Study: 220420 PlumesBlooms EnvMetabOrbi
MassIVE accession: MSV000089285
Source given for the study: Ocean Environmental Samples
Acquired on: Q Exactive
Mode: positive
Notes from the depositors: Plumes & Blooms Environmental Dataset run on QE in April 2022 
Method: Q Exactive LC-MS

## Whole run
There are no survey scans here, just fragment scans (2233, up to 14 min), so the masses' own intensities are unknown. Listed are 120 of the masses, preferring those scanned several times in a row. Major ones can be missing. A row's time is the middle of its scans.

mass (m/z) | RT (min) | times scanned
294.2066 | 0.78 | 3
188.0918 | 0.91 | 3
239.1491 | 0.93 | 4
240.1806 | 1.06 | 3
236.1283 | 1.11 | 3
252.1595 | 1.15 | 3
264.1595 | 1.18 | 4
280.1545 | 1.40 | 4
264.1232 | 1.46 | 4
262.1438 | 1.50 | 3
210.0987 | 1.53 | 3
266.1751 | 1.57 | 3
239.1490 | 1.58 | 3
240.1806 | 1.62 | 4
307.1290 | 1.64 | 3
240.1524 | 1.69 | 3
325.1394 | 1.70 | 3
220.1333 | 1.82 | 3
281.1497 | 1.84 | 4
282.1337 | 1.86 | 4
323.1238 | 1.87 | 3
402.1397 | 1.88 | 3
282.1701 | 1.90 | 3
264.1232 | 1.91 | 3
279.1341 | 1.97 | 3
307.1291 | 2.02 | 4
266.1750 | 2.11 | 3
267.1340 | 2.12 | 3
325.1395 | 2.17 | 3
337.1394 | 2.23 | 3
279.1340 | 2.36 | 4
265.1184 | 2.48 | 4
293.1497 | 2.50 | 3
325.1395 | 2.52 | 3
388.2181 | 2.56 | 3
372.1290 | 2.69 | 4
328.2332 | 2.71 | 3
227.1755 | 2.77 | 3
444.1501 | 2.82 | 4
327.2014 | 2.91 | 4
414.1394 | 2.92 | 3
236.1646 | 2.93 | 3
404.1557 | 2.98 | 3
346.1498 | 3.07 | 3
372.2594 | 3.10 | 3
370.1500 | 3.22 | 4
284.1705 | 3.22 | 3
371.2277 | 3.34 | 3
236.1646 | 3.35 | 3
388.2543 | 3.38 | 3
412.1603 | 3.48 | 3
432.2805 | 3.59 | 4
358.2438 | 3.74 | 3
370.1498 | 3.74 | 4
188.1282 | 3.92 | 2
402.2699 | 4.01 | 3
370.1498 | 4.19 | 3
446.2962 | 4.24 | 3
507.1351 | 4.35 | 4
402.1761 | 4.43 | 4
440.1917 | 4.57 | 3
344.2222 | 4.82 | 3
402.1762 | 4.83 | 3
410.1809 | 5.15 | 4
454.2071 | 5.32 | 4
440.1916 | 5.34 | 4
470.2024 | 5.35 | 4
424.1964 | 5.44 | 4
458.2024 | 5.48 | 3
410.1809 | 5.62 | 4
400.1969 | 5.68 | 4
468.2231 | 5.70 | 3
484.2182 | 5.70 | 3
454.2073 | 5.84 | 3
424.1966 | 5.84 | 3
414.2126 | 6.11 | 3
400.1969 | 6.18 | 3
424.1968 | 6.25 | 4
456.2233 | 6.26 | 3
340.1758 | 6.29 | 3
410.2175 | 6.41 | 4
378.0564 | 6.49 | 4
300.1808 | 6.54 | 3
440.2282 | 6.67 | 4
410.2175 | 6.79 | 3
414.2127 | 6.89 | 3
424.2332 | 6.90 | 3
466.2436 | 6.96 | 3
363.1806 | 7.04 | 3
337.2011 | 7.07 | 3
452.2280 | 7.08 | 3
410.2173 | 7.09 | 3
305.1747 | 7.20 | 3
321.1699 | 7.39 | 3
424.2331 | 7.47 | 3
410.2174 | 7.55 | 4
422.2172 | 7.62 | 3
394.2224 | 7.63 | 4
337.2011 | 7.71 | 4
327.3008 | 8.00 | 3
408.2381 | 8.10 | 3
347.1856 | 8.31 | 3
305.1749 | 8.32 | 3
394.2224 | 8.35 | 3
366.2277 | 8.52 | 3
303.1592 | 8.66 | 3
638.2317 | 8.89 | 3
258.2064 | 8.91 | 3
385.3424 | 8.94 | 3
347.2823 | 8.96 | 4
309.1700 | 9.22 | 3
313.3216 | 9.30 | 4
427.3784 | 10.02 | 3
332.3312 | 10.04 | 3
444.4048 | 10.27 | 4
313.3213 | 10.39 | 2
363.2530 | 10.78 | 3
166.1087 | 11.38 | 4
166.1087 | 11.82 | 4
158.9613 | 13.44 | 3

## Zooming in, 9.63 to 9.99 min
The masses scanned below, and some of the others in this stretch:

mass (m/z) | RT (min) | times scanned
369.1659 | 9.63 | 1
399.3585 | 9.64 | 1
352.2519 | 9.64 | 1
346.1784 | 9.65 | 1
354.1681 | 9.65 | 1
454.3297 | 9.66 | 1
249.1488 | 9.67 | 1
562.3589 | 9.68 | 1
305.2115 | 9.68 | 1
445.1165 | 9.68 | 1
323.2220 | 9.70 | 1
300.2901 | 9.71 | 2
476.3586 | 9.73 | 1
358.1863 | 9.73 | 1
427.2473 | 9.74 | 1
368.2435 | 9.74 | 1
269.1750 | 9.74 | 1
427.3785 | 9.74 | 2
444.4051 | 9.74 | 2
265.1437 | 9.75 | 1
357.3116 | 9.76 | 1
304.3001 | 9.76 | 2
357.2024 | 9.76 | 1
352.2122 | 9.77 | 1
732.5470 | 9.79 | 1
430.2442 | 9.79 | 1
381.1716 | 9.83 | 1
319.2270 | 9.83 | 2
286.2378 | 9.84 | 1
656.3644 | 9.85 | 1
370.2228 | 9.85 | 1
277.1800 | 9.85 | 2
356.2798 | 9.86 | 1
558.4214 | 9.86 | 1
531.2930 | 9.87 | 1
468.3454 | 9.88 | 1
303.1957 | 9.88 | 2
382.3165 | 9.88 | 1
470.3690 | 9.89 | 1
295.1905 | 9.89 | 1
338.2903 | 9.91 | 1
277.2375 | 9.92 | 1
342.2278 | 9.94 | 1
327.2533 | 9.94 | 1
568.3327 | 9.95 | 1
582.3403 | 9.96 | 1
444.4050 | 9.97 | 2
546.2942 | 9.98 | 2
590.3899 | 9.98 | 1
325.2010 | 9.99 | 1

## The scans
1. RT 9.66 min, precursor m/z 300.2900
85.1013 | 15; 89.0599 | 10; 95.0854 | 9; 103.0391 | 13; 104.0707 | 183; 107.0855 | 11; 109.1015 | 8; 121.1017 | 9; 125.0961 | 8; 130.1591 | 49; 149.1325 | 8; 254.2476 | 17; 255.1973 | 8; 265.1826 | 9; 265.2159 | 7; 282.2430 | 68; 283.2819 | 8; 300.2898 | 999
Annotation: Tentative composition C18H38NO2+.
Fragment ions:
85.1013 C6H13+
95.0854 C7H11+
104.0707 C4H10NO2+
107.0855 C8H11+
109.1015 C8H13+
121.1017 C9H13+
125.0961 C8H13O+
130.1591 C8H20N+
149.1325 C11H17+
254.2476 C16H32NO+ (C2H6O lost)
300.2898 C18H38NO2+ precursor

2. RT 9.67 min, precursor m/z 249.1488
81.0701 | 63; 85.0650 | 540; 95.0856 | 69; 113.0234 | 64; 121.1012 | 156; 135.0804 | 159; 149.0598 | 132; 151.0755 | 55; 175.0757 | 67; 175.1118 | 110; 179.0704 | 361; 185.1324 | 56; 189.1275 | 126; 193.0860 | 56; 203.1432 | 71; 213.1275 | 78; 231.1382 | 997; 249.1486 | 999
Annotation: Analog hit: 9a-hydroxy-3,4a,5-trimethyl-5,6,7,8,8a,9-hexahydro-4H-benzo[f][1]benzofuran-2-one | CC1=C2CC3(C)C(C)CCCC3CC2(O)OC1=O | [M+H-H2O]+ | delta +15.9949 | +O. (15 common, 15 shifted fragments) That gives C15H21O3+. The link is tentative.
Fragment ions:
81.0701 C6H9+
85.0650 C5H9O+
95.0856 C7H11+
121.1012 C9H13+
135.0804 C9H11O+
149.0598 C9H9O2+
151.0755 C9H11O2+ (C6H10O lost)
175.0757 C11H11O2+ (C4H10O lost)
175.1118 C12H15O+ (C3H6O2 lost)
179.0704 C10H11O3+ (C5H10 lost)
193.0860 C11H13O3+ (C4H8 lost)
203.1432 C14H19O+ (CH2O2 lost)
213.1275 C15H17O+ (2 H2O lost)
231.1382 C15H19O2+ (H2O lost)
249.1486 C15H21O3+ precursor

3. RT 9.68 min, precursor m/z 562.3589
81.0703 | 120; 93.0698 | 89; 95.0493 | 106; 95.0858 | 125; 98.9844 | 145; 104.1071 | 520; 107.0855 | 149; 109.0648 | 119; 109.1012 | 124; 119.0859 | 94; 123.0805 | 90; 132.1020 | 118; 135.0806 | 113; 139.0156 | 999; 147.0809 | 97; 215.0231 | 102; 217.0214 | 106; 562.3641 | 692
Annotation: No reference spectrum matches. Formula: undetermined. Small ions: 135.0806 C9H11O+, 132.1020 C6H14NO2+, 123.0805 C8H11O+, 119.0859 C9H11+, 109.1012 C8H13+, 109.0648 C7H9O+, 107.0855 C8H11+, 104.1071 C5H14NO+, 95.0858 C7H11+, 95.0493 C6H7O+, 93.0698 C7H9+, 81.0703 C6H9+.

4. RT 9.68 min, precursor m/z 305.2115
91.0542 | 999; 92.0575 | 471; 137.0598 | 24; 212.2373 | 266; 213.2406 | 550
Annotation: Ion C19H29O3+, likely [M+H]+ of C19H28O3; structure open.

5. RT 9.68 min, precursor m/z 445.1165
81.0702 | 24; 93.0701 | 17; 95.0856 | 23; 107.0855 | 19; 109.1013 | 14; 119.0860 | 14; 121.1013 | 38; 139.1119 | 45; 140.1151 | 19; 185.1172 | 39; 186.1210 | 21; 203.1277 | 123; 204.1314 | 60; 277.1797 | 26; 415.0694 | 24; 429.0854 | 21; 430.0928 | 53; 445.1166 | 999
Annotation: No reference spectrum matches. Formula: undetermined. Small ions: 139.1119 C9H15O+, 121.1013 C9H13+, 119.0860 C9H11+, 109.1013 C8H13+, 107.0855 C8H11+, 95.0856 C7H11+, 93.0701 C7H9+, 81.0702 C6H9+.

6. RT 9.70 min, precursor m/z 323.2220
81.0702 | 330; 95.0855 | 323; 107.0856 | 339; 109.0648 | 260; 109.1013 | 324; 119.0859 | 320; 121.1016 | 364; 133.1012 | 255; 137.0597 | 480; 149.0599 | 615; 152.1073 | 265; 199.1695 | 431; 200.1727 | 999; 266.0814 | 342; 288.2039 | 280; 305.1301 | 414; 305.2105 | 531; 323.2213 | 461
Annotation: Ion C19H31O4+, likely [M+H]+ of C19H30O4; structure open.
Fragment ions:
81.0702 C6H9+
95.0855 C7H11+
107.0856 C8H11+
109.0648 C7H9O+
109.1013 C8H13+
119.0859 C9H11+
121.1016 C9H13+
133.1012 C10H13+
137.0597 C8H9O2+
149.0599 C9H9O2+
199.1695 C12H23O2+
305.2105 C19H29O3+ (H2O lost)
323.2213 C19H31O4+ precursor

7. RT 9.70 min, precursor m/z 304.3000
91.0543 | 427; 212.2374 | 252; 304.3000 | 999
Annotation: Benzododecinium, CCCCCCCCCCCC[N+](C)(C)Cc1ccccc1 or a close isomer (C21H38N, [M]+). Likely class: Benzene and substituted derivatives.
Fragment ions:
91.0543 C7H7+
212.2374 C14H30N+ (C7H8 lost)
304.3000 C21H38N+ precursor

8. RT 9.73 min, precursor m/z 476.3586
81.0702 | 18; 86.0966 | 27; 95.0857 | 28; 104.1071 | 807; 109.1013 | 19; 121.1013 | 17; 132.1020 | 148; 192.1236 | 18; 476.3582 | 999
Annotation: Tentative composition C25H50NO7+.
Fragment ions:
104.1071 C5H14NO+
132.1020 C6H14NO2+
476.3582 C25H50NO7+ precursor

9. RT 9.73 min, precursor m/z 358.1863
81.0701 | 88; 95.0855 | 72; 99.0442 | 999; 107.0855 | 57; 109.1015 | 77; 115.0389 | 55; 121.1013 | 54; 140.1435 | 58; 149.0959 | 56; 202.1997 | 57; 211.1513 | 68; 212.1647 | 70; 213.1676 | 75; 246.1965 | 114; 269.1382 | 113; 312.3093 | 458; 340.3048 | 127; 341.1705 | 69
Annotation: Ion C17H28NO7+, likely [M+NH4]+ of C17H24O7; structure open. A better scan would help confirm this.
Fragment ions:
81.0701 C6H9+
95.0855 C7H11+
99.0442 C5H7O2+
107.0855 C8H11+
109.1015 C8H13+
115.0389 C5H7O3+
121.1013 C9H13+
149.0959 C10H13O+
212.1647 C12H22NO2+
269.1382 C14H21O5+ (C3H7NO2 lost)

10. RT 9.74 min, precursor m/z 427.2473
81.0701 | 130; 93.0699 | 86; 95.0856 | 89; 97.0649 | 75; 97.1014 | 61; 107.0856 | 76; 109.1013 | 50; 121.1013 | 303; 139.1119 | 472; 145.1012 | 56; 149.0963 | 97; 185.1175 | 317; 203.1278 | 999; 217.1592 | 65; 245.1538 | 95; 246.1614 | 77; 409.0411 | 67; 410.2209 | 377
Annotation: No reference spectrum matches. Candidate ion formulas, none certain: C18H39N2O7S+ 0.14. Losses from the precursor: NH3 to 410.2209. Small ions: 149.0963 C10H13O+, 145.1012 C11H13+, 139.1119 C9H15O+, 121.1013 C9H13+, 109.1013 C8H13+, 107.0856 C8H11+, 97.1014 C7H13+, 97.0649 C6H9O+, 95.0856 C7H11+, 93.0699 C7H9+, 81.0701 C6H9+.

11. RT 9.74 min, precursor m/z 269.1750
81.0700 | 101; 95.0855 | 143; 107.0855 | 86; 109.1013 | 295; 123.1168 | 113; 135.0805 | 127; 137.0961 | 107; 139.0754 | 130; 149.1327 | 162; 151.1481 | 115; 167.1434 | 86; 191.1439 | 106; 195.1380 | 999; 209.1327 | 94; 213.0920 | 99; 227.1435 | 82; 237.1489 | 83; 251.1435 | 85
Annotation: Ion C15H25O4+, likely [M+H]+ of C15H24O4; structure open.
Fragment ions:
81.0700 C6H9+
95.0855 C7H11+
107.0855 C8H11+
109.1013 C8H13+
123.1168 C9H15+
135.0805 C9H11O+
137.0961 C9H13O+
139.0754 C8H11O2+
149.1327 C11H17+
151.1481 C11H19+
167.1434 C11H19O+
191.1439 C13H19O+ (C2H6O3 lost)
195.1380 C12H19O2+ (C3H6O2 lost)
237.1489 C14H21O3+ (CH4O lost)

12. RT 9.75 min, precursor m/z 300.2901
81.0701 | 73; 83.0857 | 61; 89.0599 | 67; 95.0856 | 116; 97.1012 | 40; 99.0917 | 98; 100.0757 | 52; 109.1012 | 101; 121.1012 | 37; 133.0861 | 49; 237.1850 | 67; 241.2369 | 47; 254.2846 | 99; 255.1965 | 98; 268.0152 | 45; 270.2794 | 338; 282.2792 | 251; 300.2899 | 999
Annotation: Ion formula C18H38NO2+; adduct and structure open.
Fragment ions:
81.0701 C6H9+
83.0857 C6H11+
95.0856 C7H11+
97.1012 C7H13+
100.0757 C5H10NO+
109.1012 C8H13+
121.1012 C9H13+
254.2846 C17H36N+ (CH2O2 lost)
270.2794 C17H36NO+ (CH2O lost)
282.2792 C18H36NO+ (H2O lost)
300.2899 C18H38NO2+ precursor

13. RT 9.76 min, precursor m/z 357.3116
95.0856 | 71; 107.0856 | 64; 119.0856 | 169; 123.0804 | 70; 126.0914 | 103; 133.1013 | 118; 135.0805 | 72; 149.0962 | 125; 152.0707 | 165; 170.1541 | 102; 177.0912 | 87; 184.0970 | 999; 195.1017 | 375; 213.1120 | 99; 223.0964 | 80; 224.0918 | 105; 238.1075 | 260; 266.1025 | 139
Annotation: Ion C20H41N2O3+, likely [M+H]+ of C20H40N2O3; structure open. A better scan would help confirm this.
Fragment ions:
95.0856 C7H11+
107.0856 C8H11+
119.0856 C9H11+
123.0804 C8H11O+
126.0914 C7H12NO+
133.1013 C10H13+
135.0805 C9H11O+
149.0962 C10H13O+
152.0707 C8H10NO2+
170.1541 C10H20NO+
177.0912 C11H13O2+
184.0970 C9H14NO3+
195.1017 C11H15O3+

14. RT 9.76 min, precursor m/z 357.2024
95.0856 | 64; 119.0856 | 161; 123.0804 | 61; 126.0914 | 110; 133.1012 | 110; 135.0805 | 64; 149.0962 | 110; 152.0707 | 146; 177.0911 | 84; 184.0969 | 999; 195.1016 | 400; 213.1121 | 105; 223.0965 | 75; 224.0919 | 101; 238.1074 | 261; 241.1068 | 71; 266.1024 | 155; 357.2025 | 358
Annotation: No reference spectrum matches. Candidate ion formulas, none certain: C17H29N2O6+ 0.60. The first would be C17H28N2O6 as [M+H]+. Under C17H29N2O6+: fragments: 241.1068 C12H17O5+, 238.1074 C12H16NO4+, 224.0919 C11H14NO4+, 223.0965 C12H15O4+, 213.1121 C11H17O4+, 195.1016 C11H15O3+, 184.0969 C9H14NO3+, 177.0911 C11H13O2+, 152.0707 C8H10NO2+, 149.0962 C10H13O+, 135.0805 C9H11O+, 133.1012 C10H13+, 126.0914 C7H12NO+, 123.0804 C8H11O+, 119.0856 C9H11+, 95.0856 C7H11+.

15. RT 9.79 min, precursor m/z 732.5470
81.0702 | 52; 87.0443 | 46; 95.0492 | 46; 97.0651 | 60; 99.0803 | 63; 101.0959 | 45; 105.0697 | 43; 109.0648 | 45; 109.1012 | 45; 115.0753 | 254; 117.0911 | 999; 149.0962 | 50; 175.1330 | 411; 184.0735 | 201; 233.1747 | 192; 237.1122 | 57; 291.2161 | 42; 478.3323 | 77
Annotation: [M+NH4]+ of C36H74O13, probably PPG (12), CC(O)COC(C)COC(C)COC(C)COC(C)COC(C)COC(C)COC(C)COC(C)COC(C)COC(C)COC(C)CO. Likely class: Organooxygen compounds.
Fragment ions:
81.0702 C6H9+
87.0443 C4H7O2+
95.0492 C6H7O+
97.0651 C6H9O+
99.0803 C6H11O+
101.0959 C6H13O+
105.0697 C8H9+
109.0648 C7H9O+
109.1012 C8H13+
115.0753 C6H11O2+
117.0911 C6H13O2+
149.0962 C10H13O+
175.1330 C9H19O3+
233.1747 C12H25O4+
237.1122 C13H17O4+
291.2161 C15H31O5+
Candidates for C36H74O13 [M+NH4]+, with the chance of each:
PPG (12), CC(O)COC(C)COC(C)COC(C)COC(C)COC(C)COC(C)COC(C)COC(C)COC(C)COC(C)COC(C)CO 85%
other 15%

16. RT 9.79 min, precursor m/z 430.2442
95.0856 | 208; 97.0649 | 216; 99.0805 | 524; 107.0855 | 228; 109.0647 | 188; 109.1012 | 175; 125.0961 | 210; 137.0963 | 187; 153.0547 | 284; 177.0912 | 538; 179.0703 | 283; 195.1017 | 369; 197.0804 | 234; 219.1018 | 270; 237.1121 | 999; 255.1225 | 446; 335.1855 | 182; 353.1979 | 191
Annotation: Tentative composition C21H36NO8+.
Fragment ions:
95.0856 C7H11+
97.0649 C6H9O+
99.0805 C6H11O+
107.0855 C8H11+
109.0647 C7H9O+
109.1012 C8H13+
125.0961 C8H13O+
137.0963 C9H13O+
153.0547 C8H9O3+
177.0912 C11H13O2+
179.0703 C10H11O3+
195.1017 C11H15O3+
197.0804 C10H13O4+
219.1018 C13H15O3+
237.1121 C13H17O4+
255.1225 C13H19O5+
335.1855 C19H27O5+

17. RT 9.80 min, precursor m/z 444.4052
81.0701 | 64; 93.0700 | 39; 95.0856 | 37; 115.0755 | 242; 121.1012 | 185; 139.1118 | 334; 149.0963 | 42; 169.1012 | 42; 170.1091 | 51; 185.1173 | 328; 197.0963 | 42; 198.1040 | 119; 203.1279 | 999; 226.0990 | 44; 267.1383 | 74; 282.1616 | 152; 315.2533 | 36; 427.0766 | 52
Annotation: Tentative composition C26H54NO4+. Likely class: Fatty Acyls.
Fragment ions:
81.0701 C6H9+
115.0755 C6H11O2+
121.1012 C9H13+
139.1118 C9H15O+
149.0963 C10H13O+
185.1173 C10H17O3+
203.1279 C10H19O4+
Candidates for C26H50O4 [M+NH4]+, with the chance of each:
Dioctyl sebacate, CCCCCCCCOC(=O)CCCCCCCCC(=O)OCCCCCCCC 31%
other 69%

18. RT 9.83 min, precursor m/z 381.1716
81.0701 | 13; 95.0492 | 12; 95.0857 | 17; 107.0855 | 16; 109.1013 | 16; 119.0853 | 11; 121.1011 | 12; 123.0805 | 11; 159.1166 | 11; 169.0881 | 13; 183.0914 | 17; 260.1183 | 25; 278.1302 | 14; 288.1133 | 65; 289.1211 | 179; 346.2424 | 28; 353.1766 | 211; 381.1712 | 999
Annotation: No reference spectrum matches. Formula: undetermined. Losses from the precursor: CO to 353.1766. Small ions: 159.1166 C12H15+, 123.0805 C8H11O+, 121.1011 C9H13+, 119.0853 C9H11+, 109.1013 C8H13+, 107.0855 C8H11+, 95.0857 C7H11+, 95.0492 C6H7O+, 81.0701 C6H9+.

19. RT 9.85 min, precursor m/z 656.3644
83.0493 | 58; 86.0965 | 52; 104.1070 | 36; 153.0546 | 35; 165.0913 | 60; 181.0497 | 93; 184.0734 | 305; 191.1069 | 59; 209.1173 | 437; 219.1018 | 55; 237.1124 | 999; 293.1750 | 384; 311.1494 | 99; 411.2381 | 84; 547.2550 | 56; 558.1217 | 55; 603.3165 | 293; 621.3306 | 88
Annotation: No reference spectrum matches. Candidate ion formulas, none certain: C33H54NO12+ 0.63. Under C33H54NO12+: assigned ions: 603.3165 C33H47O10+, 411.2381 C22H35O7+, 311.1494 C16H23O6+, 293.1750 C17H25O4+, 237.1124 C13H17O4+, 219.1018 C13H15O3+, 209.1173 C12H17O3+, 191.1069 C12H15O2+, 181.0497 C9H9O4+, 165.0913 C10H13O2+, 83.0493 C5H7O+.

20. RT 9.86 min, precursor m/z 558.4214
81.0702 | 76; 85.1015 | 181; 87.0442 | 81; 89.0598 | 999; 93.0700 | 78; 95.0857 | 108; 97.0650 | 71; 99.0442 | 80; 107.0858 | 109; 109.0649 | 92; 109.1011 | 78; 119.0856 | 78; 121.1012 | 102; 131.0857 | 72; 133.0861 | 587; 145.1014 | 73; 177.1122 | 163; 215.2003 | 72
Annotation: Ion C27H60NO10+, likely [M+NH4]+ of C27H56O10; structure open. Likely class: Organooxygen compounds.
Fragment ions:
81.0702 C6H9+
85.1015 C6H13+
87.0442 C4H7O2+
89.0598 C4H9O2+
93.0700 C7H9+
95.0857 C7H11+
97.0650 C6H9O+
99.0442 C5H7O2+
107.0858 C8H11+
109.0649 C7H9O+
109.1011 C8H13+
119.0856 C9H11+
121.1012 C9H13+
131.0857 C10H11+
133.0861 C6H13O3+
145.1014 C11H13+
177.1122 C8H17O4+
215.2003 C13H27O2+
Candidates for C27H56O10 [M+NH4]+, with the chance of each:
CCCCCCCCCOCCOCCOCCOCCOCCOCCOCCOCCOCCO 19%
other 81%

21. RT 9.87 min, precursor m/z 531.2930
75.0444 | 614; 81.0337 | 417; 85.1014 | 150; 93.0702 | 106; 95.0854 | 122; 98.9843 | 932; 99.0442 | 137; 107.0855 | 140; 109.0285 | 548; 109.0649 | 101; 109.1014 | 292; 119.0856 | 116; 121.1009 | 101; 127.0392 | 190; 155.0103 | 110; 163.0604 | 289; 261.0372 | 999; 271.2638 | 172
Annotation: Tentatively the lipid LPI O-14:0 (C23H47O11P, [M+H]+).
Fragment ions:
75.0444 C3H7O2+
81.0337 C5H5O+
85.1014 C6H13+
93.0702 C7H9+
95.0854 C7H11+
98.9843 H4O4P+
99.0442 C5H7O2+
107.0855 C8H11+
109.0285 C6H5O2+
109.0649 C7H9O+
109.1014 C8H13+
119.0856 C9H11+
121.1009 C9H13+
127.0392 C6H7O3+
155.0103 C3H8O5P+
163.0604 C6H11O5+
261.0372 C6H14O9P+
271.2638 C17H35O2+

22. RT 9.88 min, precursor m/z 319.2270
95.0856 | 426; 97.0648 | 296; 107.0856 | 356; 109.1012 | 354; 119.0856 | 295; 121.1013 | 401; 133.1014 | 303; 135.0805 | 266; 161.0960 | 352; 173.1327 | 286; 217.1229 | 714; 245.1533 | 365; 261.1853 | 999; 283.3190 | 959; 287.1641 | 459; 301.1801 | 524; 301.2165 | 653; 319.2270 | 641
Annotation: Ion C20H31O3+, likely [M+H]+ of C20H30O3; structure open.
Fragment ions:
95.0856 C7H11+
97.0648 C6H9O+
107.0856 C8H11+
109.1012 C8H13+
119.0856 C9H11+
121.1013 C9H13+
133.1014 C10H13+
135.0805 C9H11O+
161.0960 C11H13O+
173.1327 C13H17+
217.1229 C14H17O2+
245.1533 C16H21O2+ (C4H10O lost)
261.1853 C17H25O2+ (C3H6O lost)
301.2165 C20H29O2+ (H2O lost)
319.2270 C20H31O3+ precursor

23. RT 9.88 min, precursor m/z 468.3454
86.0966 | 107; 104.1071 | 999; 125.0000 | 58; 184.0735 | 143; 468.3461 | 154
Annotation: Probably LPC O-15:0, C23H50NO6P, as [M+H]+.
Fragment ions:
86.0966 C5H12N+
104.1071 C5H14NO+
125.0000 C2H6O4P+
184.0735 C5H15NO4P+
468.3461 C23H51NO6P+ precursor

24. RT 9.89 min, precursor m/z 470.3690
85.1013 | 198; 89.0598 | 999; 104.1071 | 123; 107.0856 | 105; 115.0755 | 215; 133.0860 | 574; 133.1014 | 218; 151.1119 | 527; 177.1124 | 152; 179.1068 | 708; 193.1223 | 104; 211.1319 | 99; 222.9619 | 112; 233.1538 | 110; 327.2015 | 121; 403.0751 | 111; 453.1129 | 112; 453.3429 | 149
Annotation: Ion C23H52NO8+, likely [M+NH4]+ of C23H48O8; structure open. A better scan would help confirm this.
Fragment ions:
85.1013 C6H13+
89.0598 C4H9O2+
107.0856 C8H11+
115.0755 C6H11O2+
133.0860 C6H13O3+
133.1014 C10H13+
151.1119 C10H15O+
177.1124 C8H17O4+
179.1068 C11H15O2+
193.1223 C12H17O2+
233.1538 C15H21O2+
327.2015 C14H31O8+
453.3429 C23H49O8+ (NH3 lost)
Candidates for C23H48O8 [M+NH4]+, with the chance of each:
CCCCCCCCCOCCOCCOCCOCCOCCOCCOCCO 20%
other 80%

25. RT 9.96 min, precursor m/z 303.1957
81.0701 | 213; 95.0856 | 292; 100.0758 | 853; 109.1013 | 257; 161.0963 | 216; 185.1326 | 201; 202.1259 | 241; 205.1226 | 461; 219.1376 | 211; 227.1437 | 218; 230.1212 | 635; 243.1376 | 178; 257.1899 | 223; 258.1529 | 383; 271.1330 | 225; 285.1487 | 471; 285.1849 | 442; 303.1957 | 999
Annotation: Tentative composition C19H27O3+.
Fragment ions:
81.0701 C6H9+
95.0856 C7H11+
109.1013 C8H13+
161.0963 C11H13O+
185.1326 C14H17+
205.1226 C13H17O2+ (C6H10O lost)
219.1376 C14H19O2+ (C5H8O lost)
227.1437 C16H19O+ (C3H8O2 lost)
243.1376 C16H19O2+ (C3H8O lost)
257.1899 C18H25O+ (CH2O2 lost)
285.1849 C19H25O2+ (H2O lost)
303.1957 C19H27O3+ precursor
Candidates for C19H26O3 [M+H]+, with the chance of each:
5B-Androstane-3,11,17-trione, CC12CC(=O)C3C(CCC4CC(=O)CCC43C)C1CCC2=O 7%
9alpha-hydroxy-androst-4-ene-3,17-dione, CC12CCC3(O)C(CCC4=CC(=O)CCC43C)C1CCC2=O 7%
other 86%

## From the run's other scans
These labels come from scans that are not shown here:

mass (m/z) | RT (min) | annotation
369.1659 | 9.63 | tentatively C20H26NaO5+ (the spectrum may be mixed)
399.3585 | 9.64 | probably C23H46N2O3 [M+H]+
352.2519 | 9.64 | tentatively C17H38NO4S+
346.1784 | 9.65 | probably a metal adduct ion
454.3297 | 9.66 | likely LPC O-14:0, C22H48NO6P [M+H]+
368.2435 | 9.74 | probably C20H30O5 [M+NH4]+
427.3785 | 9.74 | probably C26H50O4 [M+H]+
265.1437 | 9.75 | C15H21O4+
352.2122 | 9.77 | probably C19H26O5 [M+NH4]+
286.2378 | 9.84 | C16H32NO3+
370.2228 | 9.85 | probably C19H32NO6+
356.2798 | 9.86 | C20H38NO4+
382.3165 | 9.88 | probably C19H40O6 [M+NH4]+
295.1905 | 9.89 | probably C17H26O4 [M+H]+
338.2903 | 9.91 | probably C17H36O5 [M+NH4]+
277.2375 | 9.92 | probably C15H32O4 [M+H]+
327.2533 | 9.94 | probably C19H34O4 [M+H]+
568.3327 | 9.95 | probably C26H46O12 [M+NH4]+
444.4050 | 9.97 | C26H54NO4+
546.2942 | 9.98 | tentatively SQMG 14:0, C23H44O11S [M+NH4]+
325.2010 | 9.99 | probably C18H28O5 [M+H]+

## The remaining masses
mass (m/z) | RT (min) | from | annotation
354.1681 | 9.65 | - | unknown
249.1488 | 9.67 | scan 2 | C15H21O3+
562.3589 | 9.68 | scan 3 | unknown
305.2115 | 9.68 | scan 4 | probably C19H28O3 [M+H]+
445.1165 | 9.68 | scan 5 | unknown
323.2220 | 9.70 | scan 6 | probably C19H30O4 [M+H]+
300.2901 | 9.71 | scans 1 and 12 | tentatively C18H38NO2+
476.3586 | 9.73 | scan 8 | tentatively C25H50NO7+
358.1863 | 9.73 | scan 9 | probably C17H24O7 [M+NH4]+
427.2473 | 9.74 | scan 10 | unknown
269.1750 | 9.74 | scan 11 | probably C15H24O4 [M+H]+
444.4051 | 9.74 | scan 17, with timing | probably [M+NH4]+ of the molecule that gives 427.3785 (C26H50O4)
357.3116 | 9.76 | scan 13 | probably C20H40N2O3 [M+H]+
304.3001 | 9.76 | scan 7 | Benzododecinium or an isomer, C21H38N [M]+, usually a lab contaminant
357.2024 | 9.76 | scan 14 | unknown
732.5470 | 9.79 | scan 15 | likely PPG (12), C36H74O13 [M+NH4]+, usually a lab contaminant
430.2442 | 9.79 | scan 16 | tentatively C21H36NO8+
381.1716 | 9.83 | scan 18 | unknown
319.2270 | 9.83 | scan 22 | probably C20H30O3 [M+H]+
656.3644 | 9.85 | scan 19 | unknown
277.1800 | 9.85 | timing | probably [M+H-H2O]+ of the molecule that gives 295.1905 (C17H26O4)
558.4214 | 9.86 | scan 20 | probably C27H56O10 [M+NH4]+
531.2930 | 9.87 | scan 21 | tentatively LPI O-14:0, C23H47O11P [M+H]+
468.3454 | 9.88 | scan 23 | likely LPC O-15:0, C23H50NO6P [M+H]+
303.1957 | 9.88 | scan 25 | tentatively C19H27O3+
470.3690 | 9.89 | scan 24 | probably C23H48O8 [M+NH4]+
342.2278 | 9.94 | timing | probably [M+NH4]+ of the molecule that gives 325.2010 (C18H28O5)
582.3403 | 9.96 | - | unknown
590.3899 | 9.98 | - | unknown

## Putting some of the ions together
- At 9.74 min, 2 masses probably come from one molecule, C26H50O4: 427.3785 [M+H]+ and 444.4051 [M+NH4]+.
- At 9.89 min, 2 masses probably come from one molecule, C17H26O4: 295.1905 [M+H]+ and 277.1800 [M+H-H2O]+.
- At 9.99 min, 2 masses probably come from one molecule, C18H28O5: 325.2010 [M+H]+ and 342.2278 [M+NH4]+.